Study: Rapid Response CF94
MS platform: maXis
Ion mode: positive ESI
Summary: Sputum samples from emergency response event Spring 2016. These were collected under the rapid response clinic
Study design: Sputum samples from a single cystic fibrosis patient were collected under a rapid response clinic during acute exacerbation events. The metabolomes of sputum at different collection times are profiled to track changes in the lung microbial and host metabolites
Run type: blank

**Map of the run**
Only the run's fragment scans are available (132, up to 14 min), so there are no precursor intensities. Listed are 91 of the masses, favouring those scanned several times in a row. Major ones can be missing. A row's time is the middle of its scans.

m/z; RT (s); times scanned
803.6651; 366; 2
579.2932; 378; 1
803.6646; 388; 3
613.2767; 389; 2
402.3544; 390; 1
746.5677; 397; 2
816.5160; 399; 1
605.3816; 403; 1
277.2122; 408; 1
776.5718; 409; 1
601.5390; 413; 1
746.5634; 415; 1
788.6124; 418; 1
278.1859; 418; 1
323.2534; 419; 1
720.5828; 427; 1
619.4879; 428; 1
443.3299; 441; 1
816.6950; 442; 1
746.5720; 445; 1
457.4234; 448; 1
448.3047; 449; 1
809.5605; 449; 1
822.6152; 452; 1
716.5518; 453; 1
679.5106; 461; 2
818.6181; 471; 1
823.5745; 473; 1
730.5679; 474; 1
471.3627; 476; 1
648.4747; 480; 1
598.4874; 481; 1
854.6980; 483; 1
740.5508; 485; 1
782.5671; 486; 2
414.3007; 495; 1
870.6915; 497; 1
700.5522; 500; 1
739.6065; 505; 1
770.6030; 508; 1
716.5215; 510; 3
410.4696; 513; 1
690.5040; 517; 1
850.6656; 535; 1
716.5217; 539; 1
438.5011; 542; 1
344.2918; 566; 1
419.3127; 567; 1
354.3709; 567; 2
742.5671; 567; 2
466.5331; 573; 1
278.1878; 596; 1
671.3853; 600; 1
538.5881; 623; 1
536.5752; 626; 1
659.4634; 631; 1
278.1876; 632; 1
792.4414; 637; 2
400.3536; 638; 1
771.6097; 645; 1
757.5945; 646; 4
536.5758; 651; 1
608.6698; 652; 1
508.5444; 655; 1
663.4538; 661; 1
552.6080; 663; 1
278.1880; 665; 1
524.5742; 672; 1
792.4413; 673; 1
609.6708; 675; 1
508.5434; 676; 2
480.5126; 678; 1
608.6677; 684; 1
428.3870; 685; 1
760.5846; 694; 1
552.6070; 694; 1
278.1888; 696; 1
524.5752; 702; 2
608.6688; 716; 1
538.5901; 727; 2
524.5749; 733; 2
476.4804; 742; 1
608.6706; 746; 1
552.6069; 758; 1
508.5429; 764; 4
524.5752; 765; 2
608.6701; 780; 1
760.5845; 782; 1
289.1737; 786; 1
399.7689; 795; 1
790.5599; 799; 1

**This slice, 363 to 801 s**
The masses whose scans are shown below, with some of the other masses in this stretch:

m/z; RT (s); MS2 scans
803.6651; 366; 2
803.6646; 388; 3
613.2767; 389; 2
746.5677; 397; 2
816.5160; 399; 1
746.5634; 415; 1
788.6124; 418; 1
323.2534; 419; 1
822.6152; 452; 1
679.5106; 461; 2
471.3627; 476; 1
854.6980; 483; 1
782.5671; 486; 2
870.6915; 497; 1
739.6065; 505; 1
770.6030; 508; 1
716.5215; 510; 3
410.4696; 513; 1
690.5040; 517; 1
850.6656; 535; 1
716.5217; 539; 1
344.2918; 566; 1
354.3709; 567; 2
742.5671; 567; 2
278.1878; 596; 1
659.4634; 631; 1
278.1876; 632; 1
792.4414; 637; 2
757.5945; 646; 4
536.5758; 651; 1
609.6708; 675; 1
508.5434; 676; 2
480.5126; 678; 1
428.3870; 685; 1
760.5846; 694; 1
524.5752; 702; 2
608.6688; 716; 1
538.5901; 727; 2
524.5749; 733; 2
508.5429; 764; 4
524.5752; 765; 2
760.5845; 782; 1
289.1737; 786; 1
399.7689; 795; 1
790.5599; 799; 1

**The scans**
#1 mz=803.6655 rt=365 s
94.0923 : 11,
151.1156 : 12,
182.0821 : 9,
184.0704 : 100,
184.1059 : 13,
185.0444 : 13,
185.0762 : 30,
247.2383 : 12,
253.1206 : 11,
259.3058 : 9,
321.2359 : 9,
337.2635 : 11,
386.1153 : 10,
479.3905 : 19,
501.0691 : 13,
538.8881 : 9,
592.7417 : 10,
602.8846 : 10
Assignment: Best ion formula, uncertain: C45H92N2O7P+.

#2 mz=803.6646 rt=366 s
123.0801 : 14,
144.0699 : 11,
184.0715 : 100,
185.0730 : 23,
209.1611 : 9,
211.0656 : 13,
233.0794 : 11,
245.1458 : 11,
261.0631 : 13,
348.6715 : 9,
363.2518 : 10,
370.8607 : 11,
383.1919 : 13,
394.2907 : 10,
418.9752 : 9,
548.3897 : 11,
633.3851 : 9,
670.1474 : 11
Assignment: Best ion formula, uncertain: C45H92N2O7P+.

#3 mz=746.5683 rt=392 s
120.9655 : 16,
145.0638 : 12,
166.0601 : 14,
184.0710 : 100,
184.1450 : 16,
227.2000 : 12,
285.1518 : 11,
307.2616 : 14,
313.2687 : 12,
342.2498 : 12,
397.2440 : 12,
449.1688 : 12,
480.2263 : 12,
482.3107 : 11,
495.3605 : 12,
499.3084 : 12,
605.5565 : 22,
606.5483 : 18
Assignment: Best ion formula, uncertain: C41H81NO8P+.

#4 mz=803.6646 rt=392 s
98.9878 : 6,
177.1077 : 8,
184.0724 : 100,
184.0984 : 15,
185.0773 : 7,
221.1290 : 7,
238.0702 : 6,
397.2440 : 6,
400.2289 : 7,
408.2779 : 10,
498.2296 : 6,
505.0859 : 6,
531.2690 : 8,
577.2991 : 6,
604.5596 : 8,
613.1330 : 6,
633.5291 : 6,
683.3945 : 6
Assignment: Best ion formula, uncertain: C45H92N2O7P+.

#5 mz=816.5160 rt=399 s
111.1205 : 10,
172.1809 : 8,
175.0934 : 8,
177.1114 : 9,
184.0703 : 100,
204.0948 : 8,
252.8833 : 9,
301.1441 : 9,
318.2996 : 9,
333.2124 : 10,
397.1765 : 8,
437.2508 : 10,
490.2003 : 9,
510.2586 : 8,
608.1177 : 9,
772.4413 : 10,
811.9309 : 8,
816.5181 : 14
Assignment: Best ion formula, uncertain: C46H75NO9P+.

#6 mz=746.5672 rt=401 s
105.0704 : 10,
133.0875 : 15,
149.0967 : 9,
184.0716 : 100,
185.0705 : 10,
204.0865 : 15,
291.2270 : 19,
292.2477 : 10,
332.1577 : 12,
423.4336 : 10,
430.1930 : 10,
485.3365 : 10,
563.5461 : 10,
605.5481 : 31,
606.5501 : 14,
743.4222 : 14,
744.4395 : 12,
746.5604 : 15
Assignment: Best ion formula, uncertain: C41H81NO8P+.

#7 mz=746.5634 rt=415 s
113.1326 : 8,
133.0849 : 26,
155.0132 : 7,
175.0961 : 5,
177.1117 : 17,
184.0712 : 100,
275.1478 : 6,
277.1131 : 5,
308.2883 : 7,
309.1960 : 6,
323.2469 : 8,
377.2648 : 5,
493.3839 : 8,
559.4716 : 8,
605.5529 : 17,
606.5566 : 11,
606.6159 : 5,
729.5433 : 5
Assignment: Best ion formula, uncertain: C41H81NO8P+.

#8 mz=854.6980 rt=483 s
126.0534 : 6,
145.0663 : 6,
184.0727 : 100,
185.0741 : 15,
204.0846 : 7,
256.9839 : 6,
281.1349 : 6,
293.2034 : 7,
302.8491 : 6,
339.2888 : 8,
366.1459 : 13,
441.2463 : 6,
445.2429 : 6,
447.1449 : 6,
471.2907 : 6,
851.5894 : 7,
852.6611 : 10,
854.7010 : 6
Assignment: Best ion formula, uncertain: C50H97NO7P+.
Annotated peaks:
- 339.2888 = C21H39O3+
- 854.7010 = C50H97NO7P+ (precursor)

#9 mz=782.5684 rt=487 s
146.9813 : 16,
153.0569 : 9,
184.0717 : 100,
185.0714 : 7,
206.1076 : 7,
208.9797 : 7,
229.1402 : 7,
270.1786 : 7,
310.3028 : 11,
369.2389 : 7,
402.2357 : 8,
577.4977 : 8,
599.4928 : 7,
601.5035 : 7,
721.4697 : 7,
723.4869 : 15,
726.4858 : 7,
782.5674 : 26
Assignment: Best ion formula, uncertain: C44H81NO8P+.

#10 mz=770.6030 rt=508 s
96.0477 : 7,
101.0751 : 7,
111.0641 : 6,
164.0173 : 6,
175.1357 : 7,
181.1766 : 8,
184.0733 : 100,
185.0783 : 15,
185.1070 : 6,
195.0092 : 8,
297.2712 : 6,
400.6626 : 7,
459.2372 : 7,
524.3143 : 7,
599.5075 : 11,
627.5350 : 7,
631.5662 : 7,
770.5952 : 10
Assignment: Best ion formula, uncertain: C44H85NO7P+.
Annotated peaks:
- 627.5350 = C41H71O4+
- 631.5662 = C41H75O4+

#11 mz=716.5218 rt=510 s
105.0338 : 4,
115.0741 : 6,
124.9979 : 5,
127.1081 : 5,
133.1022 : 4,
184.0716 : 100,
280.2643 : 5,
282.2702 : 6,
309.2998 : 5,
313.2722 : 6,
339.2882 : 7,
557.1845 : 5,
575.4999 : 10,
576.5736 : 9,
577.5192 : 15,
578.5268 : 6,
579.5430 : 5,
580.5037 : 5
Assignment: Best ion formula, uncertain: C39H75NO8P+.

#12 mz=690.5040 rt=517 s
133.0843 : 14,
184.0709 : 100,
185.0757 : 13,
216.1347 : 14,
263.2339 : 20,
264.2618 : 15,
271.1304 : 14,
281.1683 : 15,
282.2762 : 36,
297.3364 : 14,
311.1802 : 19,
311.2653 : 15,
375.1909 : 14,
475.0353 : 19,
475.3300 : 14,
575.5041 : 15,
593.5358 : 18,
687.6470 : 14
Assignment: Best ion formula, uncertain: C37H73NO8P+.

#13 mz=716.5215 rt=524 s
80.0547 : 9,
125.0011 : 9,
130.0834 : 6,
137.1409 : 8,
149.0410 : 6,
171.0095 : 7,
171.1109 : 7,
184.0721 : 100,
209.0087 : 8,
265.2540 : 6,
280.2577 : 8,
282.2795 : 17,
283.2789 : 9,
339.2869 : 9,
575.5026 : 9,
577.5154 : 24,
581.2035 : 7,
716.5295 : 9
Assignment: Ion formula C39H75NO8P+; adduct and structure open. Class: Glycerophospholipids.
Annotated peaks:
- 282.2795 = C18H36NO+
- 575.5026 = C37H67O4+
- 716.5295 = C39H75NO8P+ (precursor)

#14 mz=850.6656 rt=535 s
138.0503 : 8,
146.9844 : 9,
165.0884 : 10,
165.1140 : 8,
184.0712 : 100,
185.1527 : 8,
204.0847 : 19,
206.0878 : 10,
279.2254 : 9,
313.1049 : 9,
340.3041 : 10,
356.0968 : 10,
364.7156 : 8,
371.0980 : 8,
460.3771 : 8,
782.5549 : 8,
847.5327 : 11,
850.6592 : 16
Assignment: Best ion formula, uncertain: C50H93NO7P+.

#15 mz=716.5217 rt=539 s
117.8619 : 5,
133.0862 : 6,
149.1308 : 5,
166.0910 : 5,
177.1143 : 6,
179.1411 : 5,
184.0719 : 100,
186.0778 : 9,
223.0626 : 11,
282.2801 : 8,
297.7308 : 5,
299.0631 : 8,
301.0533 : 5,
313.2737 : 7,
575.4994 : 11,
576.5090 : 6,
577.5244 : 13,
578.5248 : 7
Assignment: Ion formula C39H75NO8P+; adduct and structure open.

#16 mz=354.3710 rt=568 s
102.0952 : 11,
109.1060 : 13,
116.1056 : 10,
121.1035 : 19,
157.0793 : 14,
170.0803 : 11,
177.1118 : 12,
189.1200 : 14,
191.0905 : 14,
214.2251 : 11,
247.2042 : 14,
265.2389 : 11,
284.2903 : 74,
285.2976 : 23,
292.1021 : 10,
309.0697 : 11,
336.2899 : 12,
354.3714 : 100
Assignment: Best ion formula, uncertain: C23H48NO+. A better scan would help confirm this. Some main peaks are unassigned, so the spectrum may be mixed.

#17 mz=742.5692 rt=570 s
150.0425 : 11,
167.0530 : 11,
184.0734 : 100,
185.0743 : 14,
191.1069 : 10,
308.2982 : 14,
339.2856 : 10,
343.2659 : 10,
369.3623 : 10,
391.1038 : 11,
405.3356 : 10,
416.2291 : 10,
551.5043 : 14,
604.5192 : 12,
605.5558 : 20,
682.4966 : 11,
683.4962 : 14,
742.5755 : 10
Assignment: Tentatively the lipid PC O-34:3 (C42H80NO7P, [M+H]+).
Annotated peaks:
- 191.1069 = C12H15O2+
- 405.3356 = C26H45O3+
- 551.5043 = C35H67O4+
- 682.4966 = C39H71O7P+•
- 742.5755 = C42H81NO7P+ (precursor)

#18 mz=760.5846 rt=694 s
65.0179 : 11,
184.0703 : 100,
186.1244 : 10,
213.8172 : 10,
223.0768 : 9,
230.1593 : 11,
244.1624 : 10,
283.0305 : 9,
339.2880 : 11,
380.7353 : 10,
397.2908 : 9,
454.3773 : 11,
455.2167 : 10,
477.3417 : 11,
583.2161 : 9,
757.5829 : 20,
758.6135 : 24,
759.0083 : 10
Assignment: Ion formula C42H83NO8P+; adduct and structure open.

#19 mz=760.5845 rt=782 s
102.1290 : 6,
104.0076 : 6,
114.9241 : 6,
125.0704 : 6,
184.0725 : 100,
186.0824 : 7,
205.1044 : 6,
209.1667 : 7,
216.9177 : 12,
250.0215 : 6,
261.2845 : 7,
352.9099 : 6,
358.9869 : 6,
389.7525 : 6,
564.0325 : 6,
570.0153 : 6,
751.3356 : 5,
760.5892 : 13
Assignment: Likely the lipid PC 34:1 (C42H82NO8P, [M+H]+).

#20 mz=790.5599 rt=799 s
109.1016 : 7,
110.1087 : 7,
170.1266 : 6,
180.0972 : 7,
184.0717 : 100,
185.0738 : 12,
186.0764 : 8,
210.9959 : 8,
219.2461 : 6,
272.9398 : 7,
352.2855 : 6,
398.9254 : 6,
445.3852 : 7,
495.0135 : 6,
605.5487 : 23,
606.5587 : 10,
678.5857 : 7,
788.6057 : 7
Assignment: Best ion formula, uncertain: C42H81NO10P+.

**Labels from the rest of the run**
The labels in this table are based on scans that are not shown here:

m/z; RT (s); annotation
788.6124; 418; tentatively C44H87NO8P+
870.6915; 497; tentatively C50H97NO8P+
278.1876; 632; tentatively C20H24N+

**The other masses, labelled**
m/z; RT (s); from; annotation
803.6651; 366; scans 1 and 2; tentatively C45H92N2O7P+
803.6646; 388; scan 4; tentatively C45H92N2O7P+
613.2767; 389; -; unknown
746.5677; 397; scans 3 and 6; tentatively C41H81NO8P+
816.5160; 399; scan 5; tentatively C46H75NO9P+
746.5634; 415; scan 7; tentatively C41H81NO8P+
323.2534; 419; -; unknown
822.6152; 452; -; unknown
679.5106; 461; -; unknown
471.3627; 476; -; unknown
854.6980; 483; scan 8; tentatively C50H97NO7P+
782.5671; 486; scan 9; tentatively C44H81NO8P+
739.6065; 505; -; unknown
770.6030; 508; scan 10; tentatively C44H85NO7P+
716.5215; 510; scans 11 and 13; tentatively C39H75NO8P+
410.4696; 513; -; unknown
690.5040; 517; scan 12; tentatively C37H73NO8P+
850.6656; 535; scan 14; tentatively C50H93NO7P+
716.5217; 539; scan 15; probably C39H75NO8P+
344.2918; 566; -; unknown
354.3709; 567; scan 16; tentatively C23H48NO+ (the spectrum may be mixed)
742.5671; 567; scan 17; tentatively PC O-34:3, C42H80NO7P [M+H]+
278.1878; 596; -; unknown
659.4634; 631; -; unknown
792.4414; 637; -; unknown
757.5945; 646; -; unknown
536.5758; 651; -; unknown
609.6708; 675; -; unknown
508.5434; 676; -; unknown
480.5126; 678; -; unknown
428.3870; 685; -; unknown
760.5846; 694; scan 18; probably C42H83NO8P+
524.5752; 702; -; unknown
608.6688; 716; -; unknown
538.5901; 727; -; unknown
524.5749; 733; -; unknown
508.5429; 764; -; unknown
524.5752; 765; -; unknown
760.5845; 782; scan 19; likely PC 34:1, C42H82NO8P [M+H]+
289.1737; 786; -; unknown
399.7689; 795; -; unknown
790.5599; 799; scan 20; tentatively C42H81NO10P+